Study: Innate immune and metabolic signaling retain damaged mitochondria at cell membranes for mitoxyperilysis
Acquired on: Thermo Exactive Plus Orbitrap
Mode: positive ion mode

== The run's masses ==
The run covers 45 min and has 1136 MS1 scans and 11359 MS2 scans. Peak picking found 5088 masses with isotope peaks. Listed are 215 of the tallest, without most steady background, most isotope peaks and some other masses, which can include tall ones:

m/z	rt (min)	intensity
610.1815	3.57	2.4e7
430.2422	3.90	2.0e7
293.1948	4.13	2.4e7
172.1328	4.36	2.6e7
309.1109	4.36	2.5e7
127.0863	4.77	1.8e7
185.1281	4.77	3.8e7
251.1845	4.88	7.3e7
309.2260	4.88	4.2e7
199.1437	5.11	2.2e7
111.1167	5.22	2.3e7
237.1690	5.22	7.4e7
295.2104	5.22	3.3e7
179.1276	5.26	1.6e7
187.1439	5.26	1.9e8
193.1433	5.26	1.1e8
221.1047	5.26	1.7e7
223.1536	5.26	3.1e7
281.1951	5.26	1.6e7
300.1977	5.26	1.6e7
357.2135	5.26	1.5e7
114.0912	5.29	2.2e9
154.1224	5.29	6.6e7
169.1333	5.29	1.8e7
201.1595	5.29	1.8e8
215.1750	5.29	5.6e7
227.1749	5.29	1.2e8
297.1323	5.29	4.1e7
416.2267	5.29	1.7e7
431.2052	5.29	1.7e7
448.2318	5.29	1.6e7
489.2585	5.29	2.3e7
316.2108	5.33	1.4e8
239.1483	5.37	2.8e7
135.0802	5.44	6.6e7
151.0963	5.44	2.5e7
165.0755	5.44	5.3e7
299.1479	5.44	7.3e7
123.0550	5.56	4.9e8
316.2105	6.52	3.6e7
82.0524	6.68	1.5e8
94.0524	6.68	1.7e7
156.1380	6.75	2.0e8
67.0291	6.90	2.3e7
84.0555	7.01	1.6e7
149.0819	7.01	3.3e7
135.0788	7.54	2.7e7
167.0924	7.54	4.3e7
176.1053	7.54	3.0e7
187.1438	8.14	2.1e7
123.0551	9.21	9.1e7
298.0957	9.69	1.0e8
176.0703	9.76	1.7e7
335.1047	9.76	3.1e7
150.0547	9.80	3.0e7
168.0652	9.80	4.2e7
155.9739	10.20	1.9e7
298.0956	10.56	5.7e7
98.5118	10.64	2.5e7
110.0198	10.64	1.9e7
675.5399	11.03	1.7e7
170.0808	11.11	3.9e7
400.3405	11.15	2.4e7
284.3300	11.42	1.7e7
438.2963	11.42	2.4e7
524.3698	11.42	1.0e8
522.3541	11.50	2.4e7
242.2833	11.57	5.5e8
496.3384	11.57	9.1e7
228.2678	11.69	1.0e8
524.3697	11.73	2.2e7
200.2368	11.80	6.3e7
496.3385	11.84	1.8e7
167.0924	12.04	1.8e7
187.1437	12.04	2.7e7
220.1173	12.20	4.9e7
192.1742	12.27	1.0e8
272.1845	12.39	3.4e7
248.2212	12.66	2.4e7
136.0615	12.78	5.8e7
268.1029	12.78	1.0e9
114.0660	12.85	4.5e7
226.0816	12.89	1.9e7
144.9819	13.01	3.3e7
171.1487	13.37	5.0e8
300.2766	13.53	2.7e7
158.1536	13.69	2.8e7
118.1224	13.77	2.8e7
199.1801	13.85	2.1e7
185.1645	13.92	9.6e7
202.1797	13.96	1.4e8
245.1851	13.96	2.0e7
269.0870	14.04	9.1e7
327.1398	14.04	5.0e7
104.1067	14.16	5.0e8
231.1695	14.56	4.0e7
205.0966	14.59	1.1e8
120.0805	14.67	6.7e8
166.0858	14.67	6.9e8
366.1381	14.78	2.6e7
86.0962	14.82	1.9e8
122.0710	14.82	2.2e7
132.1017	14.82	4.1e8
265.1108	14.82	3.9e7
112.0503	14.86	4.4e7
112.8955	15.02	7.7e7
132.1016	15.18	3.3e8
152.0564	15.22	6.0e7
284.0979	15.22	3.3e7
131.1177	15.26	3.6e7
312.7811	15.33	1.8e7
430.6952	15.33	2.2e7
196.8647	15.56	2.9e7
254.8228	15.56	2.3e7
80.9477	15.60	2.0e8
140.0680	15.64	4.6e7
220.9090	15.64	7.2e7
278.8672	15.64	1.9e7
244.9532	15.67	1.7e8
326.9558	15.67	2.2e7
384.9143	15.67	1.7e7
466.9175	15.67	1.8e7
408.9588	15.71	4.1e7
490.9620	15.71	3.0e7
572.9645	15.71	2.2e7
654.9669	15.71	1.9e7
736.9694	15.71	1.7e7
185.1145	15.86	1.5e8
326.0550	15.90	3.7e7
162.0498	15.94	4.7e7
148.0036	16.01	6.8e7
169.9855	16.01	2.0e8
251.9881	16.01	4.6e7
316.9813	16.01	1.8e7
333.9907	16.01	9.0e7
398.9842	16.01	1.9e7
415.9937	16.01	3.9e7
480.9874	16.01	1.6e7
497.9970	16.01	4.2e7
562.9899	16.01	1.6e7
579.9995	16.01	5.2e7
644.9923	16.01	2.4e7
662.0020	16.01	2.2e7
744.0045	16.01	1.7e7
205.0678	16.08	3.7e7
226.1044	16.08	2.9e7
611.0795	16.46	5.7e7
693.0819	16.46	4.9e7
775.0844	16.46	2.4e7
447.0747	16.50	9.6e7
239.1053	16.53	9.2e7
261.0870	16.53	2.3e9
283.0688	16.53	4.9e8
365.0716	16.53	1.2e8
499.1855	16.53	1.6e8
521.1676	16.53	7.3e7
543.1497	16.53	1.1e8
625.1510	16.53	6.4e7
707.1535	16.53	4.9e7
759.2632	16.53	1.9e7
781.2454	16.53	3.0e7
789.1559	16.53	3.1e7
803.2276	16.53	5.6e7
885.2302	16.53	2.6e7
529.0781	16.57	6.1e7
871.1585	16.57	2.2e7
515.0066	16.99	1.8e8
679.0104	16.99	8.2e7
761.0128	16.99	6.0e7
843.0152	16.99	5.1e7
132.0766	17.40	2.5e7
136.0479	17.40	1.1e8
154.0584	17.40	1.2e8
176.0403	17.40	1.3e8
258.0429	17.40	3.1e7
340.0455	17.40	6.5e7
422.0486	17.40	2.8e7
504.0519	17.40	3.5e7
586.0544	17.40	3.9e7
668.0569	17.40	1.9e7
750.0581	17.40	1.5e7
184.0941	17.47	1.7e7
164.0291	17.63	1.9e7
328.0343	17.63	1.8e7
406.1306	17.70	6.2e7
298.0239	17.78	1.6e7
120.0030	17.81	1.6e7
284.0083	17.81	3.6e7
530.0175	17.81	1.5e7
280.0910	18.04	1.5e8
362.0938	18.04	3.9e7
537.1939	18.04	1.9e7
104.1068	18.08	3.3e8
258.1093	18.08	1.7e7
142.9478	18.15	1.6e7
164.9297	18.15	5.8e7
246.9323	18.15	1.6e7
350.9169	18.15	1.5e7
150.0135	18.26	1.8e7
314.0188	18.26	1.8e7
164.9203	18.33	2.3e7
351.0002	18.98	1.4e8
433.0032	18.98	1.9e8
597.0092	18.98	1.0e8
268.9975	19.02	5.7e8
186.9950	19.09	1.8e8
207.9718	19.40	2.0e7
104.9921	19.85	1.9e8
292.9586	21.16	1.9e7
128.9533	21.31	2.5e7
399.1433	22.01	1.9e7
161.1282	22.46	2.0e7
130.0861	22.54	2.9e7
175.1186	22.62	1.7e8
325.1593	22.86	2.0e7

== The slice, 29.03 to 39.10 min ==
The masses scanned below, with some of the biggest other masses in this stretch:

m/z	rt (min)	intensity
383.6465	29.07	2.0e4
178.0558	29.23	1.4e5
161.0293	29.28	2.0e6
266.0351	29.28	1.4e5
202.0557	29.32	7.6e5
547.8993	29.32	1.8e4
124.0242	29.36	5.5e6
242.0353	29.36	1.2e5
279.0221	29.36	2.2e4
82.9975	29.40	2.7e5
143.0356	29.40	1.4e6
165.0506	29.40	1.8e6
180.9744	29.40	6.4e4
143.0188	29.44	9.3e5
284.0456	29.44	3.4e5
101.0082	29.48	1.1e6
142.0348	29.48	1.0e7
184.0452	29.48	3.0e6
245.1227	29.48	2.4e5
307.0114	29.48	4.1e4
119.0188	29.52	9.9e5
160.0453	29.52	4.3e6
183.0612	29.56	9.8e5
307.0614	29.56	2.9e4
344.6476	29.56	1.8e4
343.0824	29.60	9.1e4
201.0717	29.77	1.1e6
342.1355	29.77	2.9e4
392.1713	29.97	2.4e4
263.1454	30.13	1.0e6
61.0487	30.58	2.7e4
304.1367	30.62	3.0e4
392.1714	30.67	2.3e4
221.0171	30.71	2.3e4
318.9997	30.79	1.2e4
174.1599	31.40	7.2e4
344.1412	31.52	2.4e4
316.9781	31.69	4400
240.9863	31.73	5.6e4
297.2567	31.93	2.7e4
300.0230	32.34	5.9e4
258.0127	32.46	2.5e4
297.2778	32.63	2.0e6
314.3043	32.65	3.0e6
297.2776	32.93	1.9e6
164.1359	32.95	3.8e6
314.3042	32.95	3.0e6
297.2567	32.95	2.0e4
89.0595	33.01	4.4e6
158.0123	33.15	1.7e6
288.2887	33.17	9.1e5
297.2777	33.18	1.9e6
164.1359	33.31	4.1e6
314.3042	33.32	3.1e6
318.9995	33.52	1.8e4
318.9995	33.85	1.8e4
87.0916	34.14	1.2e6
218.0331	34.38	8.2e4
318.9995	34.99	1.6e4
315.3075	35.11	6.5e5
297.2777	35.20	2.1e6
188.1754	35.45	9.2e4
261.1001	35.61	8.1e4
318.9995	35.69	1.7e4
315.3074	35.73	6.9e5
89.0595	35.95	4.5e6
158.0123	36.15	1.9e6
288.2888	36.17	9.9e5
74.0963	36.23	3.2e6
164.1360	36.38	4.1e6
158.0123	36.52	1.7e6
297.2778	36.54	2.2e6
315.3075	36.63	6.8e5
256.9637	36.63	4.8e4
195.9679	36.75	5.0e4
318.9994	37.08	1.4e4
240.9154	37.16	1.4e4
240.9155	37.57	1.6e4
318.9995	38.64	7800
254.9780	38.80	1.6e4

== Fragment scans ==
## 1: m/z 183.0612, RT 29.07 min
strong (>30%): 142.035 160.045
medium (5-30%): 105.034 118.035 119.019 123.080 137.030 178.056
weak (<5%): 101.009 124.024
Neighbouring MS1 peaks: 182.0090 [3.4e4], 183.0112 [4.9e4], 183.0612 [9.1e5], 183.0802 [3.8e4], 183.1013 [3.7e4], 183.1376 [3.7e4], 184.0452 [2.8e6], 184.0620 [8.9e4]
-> Reads as magnesium adduct ion (MgC6H11N2O3+). Confidence 0.91.

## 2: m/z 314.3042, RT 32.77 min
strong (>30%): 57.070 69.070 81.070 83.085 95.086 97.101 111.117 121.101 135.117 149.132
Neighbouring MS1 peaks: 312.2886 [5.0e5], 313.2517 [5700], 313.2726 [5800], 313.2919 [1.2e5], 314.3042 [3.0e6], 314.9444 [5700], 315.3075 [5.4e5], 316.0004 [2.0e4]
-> C19H40NO2+; most likely C19H36O2 as [M+NH4]+. No structure assigned. Confidence 0.72. Likely class: Fatty Acyls.
Assigned peaks: 57.070: C4H9+; 69.070: C5H9+; 81.070: C6H9+; 83.085: C6H11+; 95.086: C7H11+; 97.101: C7H13+; 111.117: C8H15+; 121.101: C9H13+; 135.117: C10H15+; 149.132: C11H17+

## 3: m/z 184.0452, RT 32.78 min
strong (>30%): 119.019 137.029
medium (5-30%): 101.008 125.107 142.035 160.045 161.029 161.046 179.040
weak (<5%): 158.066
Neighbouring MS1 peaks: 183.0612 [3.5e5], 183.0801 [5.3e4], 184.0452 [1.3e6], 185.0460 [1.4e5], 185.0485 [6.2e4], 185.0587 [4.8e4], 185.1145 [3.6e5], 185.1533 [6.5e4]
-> Reads as magnesium adduct ion (MgC6H10NO4+). Confidence 0.63.

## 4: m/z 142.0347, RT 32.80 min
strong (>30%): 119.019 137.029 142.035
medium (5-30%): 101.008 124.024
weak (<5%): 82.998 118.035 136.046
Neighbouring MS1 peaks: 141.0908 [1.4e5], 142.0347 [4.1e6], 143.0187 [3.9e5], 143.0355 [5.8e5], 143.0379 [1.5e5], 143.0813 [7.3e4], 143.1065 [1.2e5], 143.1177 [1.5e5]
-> Reads as magnesium adduct ion (MgC4H8NO3+). Confidence 0.95.

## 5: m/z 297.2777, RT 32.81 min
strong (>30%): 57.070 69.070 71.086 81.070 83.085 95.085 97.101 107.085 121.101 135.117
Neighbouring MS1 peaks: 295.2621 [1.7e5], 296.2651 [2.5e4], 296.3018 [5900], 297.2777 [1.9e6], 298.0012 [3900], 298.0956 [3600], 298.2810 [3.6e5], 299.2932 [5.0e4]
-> Tentatively the lipid FA 18:1 methyl ester (C19H36O2, [M+H]+). Confidence 0.65.
Assigned peaks: 57.070: C4H9+; 69.070: C5H9+; 71.086: C5H11+; 81.070: C6H9+; 83.085: C6H11+; 95.085: C7H11+; 97.101: C7H13+; 107.085: C8H11+; 121.101: C9H13+; 135.117: C10H15+

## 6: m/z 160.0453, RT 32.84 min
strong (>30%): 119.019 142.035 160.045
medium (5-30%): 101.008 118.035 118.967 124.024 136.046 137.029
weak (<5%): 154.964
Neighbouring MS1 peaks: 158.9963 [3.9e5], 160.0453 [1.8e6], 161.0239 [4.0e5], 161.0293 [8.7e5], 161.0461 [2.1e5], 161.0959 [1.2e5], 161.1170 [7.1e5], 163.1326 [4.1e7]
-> Reads as magnesium adduct ion (MgC4H10NO4+). Confidence 0.84.

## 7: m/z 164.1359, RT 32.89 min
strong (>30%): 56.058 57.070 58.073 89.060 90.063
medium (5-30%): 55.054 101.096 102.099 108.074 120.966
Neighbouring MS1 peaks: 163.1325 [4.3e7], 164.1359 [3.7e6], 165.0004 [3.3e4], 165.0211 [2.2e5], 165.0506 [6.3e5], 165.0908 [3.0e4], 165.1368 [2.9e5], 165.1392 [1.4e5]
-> No confident match or formula.

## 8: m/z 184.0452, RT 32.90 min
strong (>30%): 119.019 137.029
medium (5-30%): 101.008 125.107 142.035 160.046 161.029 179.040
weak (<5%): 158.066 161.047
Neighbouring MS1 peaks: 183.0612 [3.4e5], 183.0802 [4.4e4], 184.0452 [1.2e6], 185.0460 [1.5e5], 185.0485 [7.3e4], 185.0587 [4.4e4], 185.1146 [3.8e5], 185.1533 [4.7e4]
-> Reads as magnesium adduct ion (MgC6H10NO4+). Confidence 0.63.

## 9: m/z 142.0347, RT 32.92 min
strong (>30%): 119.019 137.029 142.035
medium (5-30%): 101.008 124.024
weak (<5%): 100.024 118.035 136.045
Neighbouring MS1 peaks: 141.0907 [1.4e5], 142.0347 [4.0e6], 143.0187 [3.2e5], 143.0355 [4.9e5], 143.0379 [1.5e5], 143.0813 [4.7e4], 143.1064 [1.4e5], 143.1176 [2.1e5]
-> Reads as magnesium adduct ion (MgC4H8NO3+). Confidence 0.95.

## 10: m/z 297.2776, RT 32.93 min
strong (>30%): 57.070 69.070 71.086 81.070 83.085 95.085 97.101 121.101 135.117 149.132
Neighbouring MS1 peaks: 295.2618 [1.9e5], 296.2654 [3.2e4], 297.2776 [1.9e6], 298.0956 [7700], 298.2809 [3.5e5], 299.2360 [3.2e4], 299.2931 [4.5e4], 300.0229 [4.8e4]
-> Tentatively the lipid FA 18:1 methyl ester (C19H36O2, [M+H]+). Confidence 0.65.
Assigned peaks: 57.070: C4H9+; 69.070: C5H9+; 71.086: C5H11+; 81.070: C6H9+; 83.085: C6H11+; 95.085: C7H11+; 97.101: C7H13+; 121.101: C9H13+; 135.117: C10H15+; 149.132: C11H17+

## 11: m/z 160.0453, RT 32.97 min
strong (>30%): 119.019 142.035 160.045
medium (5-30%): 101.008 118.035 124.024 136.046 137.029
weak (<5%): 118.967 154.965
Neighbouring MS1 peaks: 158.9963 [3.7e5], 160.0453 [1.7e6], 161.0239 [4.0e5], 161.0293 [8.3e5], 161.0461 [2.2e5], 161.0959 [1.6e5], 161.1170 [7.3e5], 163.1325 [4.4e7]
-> Reads as magnesium adduct ion (MgC4H10NO4+). Confidence 0.84.

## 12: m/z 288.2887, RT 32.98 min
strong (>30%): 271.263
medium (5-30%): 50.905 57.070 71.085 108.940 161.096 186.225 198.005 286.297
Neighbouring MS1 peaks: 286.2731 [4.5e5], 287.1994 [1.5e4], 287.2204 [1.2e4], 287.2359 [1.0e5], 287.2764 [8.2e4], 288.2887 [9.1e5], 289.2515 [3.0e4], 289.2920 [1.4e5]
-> Tentatively FA 17:0, CCCCCCCCCCCCCCCCC(=O)O or a related isomer (C17H34O2, [M+NH4]+). Confidence 0.53.
Assigned peaks: 57.070: C4H9+; 71.085: C5H11+; 271.263: C17H35O2+
Chance of each structure for C17H34O2 [M+NH4]+: FA 17:0, CCCCCCCCCCCCCCCCC(=O)O (46%); 2,9,13-trimethyltetradecanoic acid, CC(C)CCCC(C)CCCCCCC(C)C(=O)O (4%); not listed (50%)

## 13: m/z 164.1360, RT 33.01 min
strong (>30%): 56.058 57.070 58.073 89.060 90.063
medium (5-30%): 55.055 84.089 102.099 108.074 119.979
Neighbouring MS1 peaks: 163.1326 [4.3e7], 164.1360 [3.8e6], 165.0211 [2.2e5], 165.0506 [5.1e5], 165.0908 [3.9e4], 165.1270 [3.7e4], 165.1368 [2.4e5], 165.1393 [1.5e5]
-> Neutral losses: C4H8 to 108.074.

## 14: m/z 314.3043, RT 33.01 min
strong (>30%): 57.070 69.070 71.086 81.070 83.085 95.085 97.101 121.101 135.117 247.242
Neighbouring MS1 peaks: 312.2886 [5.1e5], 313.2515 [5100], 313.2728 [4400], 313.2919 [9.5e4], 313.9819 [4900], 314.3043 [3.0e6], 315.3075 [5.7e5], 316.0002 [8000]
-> C19H40NO2+; most likely C19H36O2 as [M+NH4]+. No structure assigned. Confidence 0.72.
Assigned peaks: 57.070: C4H9+; 69.070: C5H9+; 71.086: C5H11+; 81.070: C6H9+; 83.085: C6H11+; 95.085: C7H11+; 97.101: C7H13+; 121.101: C9H13+; 135.117: C10H15+; 247.242: C18H31+

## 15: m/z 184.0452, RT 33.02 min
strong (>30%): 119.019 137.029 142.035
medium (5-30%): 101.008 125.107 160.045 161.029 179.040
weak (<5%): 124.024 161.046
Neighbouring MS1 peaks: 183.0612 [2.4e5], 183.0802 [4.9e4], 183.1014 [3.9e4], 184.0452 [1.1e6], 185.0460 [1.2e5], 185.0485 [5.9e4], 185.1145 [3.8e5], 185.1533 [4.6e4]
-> Reads as magnesium adduct ion (MgC6H10NO4+). Confidence 0.63.

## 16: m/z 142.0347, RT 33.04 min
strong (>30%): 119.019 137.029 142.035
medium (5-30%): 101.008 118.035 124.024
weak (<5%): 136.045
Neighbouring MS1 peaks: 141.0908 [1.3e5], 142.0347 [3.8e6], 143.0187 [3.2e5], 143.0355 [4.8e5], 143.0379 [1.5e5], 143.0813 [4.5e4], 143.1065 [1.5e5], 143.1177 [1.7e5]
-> Reads as magnesium adduct ion (MgC4H8NO3+). Confidence 0.95.

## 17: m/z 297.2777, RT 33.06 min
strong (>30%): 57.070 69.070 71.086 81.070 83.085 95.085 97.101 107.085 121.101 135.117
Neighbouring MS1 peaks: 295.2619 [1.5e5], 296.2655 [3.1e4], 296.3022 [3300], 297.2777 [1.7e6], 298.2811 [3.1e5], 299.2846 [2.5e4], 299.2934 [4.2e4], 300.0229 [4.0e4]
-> Tentatively the lipid FA 18:1 methyl ester (C19H36O2, [M+H]+). Confidence 0.65.
Assigned peaks: 57.070: C4H9+; 69.070: C5H9+; 71.086: C5H11+; 81.070: C6H9+; 83.085: C6H11+; 95.085: C7H11+; 97.101: C7H13+; 107.085: C8H11+; 121.101: C9H13+; 135.117: C10H15+

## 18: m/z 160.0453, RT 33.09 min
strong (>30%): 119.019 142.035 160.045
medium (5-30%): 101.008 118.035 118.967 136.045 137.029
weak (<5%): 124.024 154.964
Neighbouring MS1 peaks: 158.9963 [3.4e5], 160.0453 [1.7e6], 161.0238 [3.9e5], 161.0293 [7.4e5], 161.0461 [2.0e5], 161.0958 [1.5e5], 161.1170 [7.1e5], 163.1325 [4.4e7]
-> Reads as magnesium adduct ion (MgC4H10NO4+). Confidence 0.84.

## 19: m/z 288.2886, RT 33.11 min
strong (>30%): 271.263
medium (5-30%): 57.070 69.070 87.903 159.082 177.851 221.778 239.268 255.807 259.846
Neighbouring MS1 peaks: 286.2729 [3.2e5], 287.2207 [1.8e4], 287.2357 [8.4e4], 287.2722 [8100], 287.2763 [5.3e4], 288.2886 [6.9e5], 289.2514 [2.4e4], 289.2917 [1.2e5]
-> Ion formula C17H38NO2+; adduct and structure open.

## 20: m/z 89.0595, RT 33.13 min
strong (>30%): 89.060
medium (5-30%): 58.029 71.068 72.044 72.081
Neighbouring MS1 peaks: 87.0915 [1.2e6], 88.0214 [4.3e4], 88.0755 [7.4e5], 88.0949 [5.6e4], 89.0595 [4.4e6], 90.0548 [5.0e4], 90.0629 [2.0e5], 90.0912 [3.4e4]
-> Tentative composition C4H9O2+. Another ion of the same compound would help confirm this.

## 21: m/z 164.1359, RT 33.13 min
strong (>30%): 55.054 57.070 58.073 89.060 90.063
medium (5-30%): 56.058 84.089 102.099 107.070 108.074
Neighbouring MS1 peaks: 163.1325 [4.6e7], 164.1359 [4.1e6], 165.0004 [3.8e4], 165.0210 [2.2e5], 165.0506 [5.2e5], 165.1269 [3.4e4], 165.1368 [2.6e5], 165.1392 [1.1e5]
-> Neutral losses: C4H8 to 108.074.

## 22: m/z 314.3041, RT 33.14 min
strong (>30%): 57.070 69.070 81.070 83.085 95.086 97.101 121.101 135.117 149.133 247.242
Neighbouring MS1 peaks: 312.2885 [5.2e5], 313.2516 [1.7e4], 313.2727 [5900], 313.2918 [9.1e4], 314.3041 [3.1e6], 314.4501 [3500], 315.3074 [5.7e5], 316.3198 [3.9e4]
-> C19H40NO2+; most likely C19H36O2 as [M+NH4]+. No structure assigned. Confidence 0.72. Likely class: Fatty Acyls.
Assigned peaks: 57.070: C4H9+; 69.070: C5H9+; 81.070: C6H9+; 83.085: C6H11+; 95.086: C7H11+; 97.101: C7H13+; 121.101: C9H13+; 135.117: C10H15+; 149.133: C11H17+; 247.242: C18H31+

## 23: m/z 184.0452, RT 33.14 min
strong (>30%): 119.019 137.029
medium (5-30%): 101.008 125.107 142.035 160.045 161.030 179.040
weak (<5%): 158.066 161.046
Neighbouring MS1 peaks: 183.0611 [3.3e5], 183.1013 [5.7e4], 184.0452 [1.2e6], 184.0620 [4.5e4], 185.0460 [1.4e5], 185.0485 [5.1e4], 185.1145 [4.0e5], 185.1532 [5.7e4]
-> Reads as magnesium adduct ion (MgC6H10NO4+). Confidence 0.63.

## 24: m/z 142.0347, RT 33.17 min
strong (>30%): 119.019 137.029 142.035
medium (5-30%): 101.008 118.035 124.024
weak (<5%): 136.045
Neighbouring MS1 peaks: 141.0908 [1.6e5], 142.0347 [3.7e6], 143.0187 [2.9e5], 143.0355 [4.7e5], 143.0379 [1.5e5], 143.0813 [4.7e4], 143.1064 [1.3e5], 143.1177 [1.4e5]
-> Reads as magnesium adduct ion (MgC4H8NO3+). Confidence 0.95.

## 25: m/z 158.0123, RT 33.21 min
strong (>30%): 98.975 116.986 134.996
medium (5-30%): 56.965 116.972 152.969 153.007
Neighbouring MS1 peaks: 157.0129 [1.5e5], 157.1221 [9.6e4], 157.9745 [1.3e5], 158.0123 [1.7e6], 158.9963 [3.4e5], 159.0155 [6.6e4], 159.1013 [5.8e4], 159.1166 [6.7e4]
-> Reads as calcium adduct ion (CaC4H8NO3+). Confidence 0.91.

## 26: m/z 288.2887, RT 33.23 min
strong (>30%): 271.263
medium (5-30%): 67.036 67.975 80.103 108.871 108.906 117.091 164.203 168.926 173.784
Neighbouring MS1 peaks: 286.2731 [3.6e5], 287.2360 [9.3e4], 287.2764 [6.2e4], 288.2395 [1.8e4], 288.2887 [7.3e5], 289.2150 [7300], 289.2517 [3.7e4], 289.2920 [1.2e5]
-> Ion formula C17H38NO2+; adduct and structure open.

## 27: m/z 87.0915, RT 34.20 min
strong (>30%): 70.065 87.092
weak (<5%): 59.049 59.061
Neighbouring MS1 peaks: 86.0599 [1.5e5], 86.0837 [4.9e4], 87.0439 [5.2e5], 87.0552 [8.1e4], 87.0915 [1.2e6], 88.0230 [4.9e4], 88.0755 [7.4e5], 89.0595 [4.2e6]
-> C4H11N2+; most likely C4H10N2 as [M+H]+. No structure assigned. Confidence 0.87.
Assigned peaks: 59.061: C2H7N2+; 70.065: C4H8N+; 87.092: C4H11N2+ precursor

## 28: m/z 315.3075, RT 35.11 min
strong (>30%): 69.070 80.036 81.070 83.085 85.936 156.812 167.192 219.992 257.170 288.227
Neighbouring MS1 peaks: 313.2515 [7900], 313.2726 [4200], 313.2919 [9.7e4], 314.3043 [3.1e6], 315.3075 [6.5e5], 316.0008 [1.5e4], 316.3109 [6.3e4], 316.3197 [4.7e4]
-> Ion formula C19H40NO2+; adduct and structure open. The selected precursor is its M+1 isotope peak.

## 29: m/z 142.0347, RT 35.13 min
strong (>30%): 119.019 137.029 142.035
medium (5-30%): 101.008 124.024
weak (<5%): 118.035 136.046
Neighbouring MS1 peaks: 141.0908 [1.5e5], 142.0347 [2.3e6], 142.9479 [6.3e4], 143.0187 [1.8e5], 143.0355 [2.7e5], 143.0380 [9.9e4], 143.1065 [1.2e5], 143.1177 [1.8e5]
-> Reads as magnesium adduct ion (MgC4H8NO3+). Confidence 0.95.

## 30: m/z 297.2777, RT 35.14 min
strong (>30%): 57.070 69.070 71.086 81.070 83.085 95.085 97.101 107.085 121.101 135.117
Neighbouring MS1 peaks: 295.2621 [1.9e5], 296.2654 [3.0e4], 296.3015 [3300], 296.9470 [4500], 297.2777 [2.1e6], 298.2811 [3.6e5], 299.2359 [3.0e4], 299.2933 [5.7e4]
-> Tentatively the lipid FA 18:1 methyl ester (C19H36O2, [M+H]+). Confidence 0.65.
Assigned peaks: 57.070: C4H9+; 69.070: C5H9+; 71.086: C5H11+; 81.070: C6H9+; 83.085: C6H11+; 95.085: C7H11+; 97.101: C7H13+; 107.085: C8H11+; 121.101: C9H13+; 135.117: C10H15+

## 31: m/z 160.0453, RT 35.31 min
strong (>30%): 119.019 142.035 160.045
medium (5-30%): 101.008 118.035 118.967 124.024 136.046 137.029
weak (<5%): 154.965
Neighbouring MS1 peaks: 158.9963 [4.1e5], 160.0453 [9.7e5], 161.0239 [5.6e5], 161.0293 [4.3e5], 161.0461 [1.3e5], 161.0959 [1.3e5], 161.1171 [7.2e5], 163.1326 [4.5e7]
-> Reads as magnesium adduct ion (MgC4H10NO4+). Confidence 0.84.

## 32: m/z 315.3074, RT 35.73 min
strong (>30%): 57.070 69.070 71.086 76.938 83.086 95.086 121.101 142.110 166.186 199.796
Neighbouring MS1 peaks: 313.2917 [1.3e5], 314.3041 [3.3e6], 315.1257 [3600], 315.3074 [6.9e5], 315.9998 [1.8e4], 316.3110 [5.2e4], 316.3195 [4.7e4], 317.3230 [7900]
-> Tentatively the lipid FA 18:1 methyl ester (C19H36O2, [M+NH4]+). The selected precursor is its M+1 isotope peak. Confidence 0.60.

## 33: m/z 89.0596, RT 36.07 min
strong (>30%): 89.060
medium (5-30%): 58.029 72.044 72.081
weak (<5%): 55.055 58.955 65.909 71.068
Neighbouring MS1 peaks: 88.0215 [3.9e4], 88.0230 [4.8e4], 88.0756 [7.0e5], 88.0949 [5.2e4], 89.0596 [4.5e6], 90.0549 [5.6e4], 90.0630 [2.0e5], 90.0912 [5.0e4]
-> Small ions: 58.029 C2H4NO+, 55.055 C4H7+.

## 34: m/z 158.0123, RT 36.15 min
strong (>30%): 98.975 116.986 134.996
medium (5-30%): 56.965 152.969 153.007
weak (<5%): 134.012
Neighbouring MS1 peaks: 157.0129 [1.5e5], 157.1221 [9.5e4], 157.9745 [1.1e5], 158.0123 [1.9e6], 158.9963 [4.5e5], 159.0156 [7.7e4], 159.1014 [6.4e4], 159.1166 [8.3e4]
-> Reads as calcium adduct ion (CaC4H8NO3+). Confidence 0.91.

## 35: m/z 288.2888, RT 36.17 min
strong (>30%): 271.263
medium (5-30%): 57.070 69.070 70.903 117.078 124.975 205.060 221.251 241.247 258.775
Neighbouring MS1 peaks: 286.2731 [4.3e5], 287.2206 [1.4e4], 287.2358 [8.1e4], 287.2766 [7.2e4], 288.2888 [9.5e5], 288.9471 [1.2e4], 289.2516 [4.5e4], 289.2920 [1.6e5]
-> Tentatively FA 17:0, CCCCCCCCCCCCCCCCC(=O)O or a related isomer (C17H34O2, [M+NH4]+).

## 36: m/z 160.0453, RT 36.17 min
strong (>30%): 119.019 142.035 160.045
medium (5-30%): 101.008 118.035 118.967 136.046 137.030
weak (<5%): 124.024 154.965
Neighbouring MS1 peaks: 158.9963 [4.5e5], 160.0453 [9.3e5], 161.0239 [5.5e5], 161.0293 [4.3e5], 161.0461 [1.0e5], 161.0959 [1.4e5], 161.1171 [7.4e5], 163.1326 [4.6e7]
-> Reads as magnesium adduct ion (MgC4H10NO4+). Confidence 0.84.

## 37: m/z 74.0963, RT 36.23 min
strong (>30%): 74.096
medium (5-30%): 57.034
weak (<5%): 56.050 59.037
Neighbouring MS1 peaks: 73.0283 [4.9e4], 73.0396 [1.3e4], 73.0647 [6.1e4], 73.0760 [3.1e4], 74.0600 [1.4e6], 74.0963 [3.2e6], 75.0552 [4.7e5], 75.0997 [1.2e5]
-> Tentative composition C4H12N+.

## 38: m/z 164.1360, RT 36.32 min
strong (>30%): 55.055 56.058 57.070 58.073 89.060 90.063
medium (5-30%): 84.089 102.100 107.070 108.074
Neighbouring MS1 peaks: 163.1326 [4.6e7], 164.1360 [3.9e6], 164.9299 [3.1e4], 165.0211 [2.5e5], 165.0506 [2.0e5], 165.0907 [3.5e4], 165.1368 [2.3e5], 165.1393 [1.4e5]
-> Neutral losses: C4H8 to 108.074.

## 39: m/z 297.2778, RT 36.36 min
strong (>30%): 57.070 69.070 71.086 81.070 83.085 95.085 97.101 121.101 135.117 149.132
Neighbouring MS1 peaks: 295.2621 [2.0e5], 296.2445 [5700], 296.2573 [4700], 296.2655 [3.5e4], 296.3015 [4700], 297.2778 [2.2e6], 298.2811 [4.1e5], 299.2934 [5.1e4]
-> Tentatively the lipid FA 18:1 methyl ester (C19H36O2, [M+H]+). Confidence 0.65.
Assigned peaks: 57.070: C4H9+; 69.070: C5H9+; 71.086: C5H11+; 81.070: C6H9+; 83.085: C6H11+; 95.085: C7H11+; 97.101: C7H13+; 121.101: C9H13+; 135.117: C10H15+; 149.132: C11H17+

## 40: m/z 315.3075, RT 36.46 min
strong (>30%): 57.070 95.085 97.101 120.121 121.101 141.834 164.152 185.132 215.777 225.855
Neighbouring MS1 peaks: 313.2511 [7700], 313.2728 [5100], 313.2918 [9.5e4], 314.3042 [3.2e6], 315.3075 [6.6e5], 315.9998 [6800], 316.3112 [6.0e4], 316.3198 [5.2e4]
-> Ion formula C19H40NO2+; adduct and structure open. The selected precursor is its M+1 isotope peak.

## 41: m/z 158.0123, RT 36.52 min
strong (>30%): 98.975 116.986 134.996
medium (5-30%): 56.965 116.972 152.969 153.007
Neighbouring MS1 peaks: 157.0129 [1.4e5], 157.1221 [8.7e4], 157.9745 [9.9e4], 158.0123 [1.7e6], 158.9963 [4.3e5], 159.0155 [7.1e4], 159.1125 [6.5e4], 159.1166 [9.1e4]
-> Reads as calcium adduct ion (CaC4H8NO3+). Confidence 0.91.

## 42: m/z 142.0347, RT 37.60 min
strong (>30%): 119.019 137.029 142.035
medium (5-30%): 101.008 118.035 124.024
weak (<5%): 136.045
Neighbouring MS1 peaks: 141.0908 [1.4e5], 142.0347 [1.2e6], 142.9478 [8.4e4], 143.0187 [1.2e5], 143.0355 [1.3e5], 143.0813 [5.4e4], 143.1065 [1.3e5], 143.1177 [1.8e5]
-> Reads as magnesium adduct ion (MgC4H8NO3+). Confidence 0.95.

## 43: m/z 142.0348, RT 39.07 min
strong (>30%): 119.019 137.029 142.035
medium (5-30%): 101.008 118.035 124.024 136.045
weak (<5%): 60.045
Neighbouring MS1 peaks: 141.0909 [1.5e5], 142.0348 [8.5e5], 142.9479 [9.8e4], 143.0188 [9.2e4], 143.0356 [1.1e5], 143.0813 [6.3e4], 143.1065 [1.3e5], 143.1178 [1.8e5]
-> Reads as magnesium adduct ion (MgC4H8NO3+). Confidence 0.95.

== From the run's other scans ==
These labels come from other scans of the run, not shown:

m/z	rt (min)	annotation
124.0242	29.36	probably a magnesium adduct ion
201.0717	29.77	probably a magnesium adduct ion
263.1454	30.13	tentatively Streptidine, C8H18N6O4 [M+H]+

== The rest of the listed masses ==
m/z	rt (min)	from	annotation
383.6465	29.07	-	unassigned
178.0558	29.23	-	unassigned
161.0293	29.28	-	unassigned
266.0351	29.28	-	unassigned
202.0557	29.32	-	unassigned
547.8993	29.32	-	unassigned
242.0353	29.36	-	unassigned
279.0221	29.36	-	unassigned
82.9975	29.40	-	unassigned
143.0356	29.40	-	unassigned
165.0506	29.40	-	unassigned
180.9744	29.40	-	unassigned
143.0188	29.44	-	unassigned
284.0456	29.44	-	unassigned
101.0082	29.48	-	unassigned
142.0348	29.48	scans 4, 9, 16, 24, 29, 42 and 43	probably a magnesium adduct ion
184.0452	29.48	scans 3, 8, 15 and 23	probably a magnesium adduct ion
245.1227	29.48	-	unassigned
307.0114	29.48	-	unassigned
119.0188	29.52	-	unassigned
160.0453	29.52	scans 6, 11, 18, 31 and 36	probably a magnesium adduct ion
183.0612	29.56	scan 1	probably a magnesium adduct ion
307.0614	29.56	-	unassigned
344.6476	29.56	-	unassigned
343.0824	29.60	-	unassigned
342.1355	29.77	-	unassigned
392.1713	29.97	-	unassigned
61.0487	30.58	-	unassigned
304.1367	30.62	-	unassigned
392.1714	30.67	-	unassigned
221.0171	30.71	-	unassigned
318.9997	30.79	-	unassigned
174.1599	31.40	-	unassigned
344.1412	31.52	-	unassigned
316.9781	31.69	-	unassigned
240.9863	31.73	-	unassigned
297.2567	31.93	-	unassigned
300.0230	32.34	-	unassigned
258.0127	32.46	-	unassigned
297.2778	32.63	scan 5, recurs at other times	tentatively FA 18:1 methyl ester, C19H36O2 [M+H]+ (perhaps background, or a peak's tail)
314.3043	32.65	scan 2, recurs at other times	probably C19H36O2 [M+NH4]+ (perhaps background, or a peak's tail)
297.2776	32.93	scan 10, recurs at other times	tentatively FA 18:1 methyl ester, C19H36O2 [M+H]+ (perhaps background, or a peak's tail)
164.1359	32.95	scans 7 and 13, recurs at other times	unassigned (perhaps background, or a peak's tail)
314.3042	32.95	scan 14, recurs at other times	probably C19H36O2 [M+NH4]+ (perhaps background, or a peak's tail)
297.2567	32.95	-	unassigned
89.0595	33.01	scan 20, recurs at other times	tentatively C4H9O2+ (perhaps background, or a peak's tail)
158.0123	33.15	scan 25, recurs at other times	probably a calcium adduct ion (perhaps background, or a peak's tail)
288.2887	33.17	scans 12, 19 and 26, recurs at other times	tentatively FA 17:0 or an isomer, C17H34O2 [M+NH4]+ (perhaps background, or a peak's tail)
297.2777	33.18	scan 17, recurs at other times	tentatively FA 18:1 methyl ester, C19H36O2 [M+H]+ (perhaps background, or a peak's tail)
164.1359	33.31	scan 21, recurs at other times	unassigned (perhaps background, or a peak's tail)
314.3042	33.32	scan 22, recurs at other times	probably C19H36O2 [M+NH4]+ (perhaps background, or a peak's tail)
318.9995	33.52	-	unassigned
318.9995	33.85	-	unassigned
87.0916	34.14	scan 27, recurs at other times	probably C4H10N2 [M+H]+ (perhaps background, or a peak's tail)
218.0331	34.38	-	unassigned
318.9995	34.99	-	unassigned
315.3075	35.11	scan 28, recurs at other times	perhaps an isotope peak of C19H40NO2+ (perhaps background, or a peak's tail)
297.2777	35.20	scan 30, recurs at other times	tentatively FA 18:1 methyl ester, C19H36O2 [M+H]+ (perhaps background, or a peak's tail)
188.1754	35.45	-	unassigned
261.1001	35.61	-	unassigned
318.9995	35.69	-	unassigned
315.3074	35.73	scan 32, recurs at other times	perhaps an isotope peak of C19H40NO2+ (perhaps background, or a peak's tail)
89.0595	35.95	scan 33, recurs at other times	unassigned (perhaps background, or a peak's tail)
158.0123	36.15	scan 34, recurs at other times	probably a calcium adduct ion (perhaps background, or a peak's tail)
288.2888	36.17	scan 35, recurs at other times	tentatively FA 17:0 or an isomer, C17H34O2 [M+NH4]+ (perhaps background, or a peak's tail)
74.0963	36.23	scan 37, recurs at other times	tentatively C4H12N+ (perhaps background, or a peak's tail)
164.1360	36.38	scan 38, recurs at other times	unassigned (perhaps background, or a peak's tail)
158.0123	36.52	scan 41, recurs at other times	probably a calcium adduct ion (perhaps background, or a peak's tail)
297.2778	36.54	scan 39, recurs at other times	tentatively FA 18:1 methyl ester, C19H36O2 [M+H]+ (perhaps background, or a peak's tail)
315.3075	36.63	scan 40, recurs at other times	perhaps an isotope peak of C19H40NO2+ (perhaps background, or a peak's tail)
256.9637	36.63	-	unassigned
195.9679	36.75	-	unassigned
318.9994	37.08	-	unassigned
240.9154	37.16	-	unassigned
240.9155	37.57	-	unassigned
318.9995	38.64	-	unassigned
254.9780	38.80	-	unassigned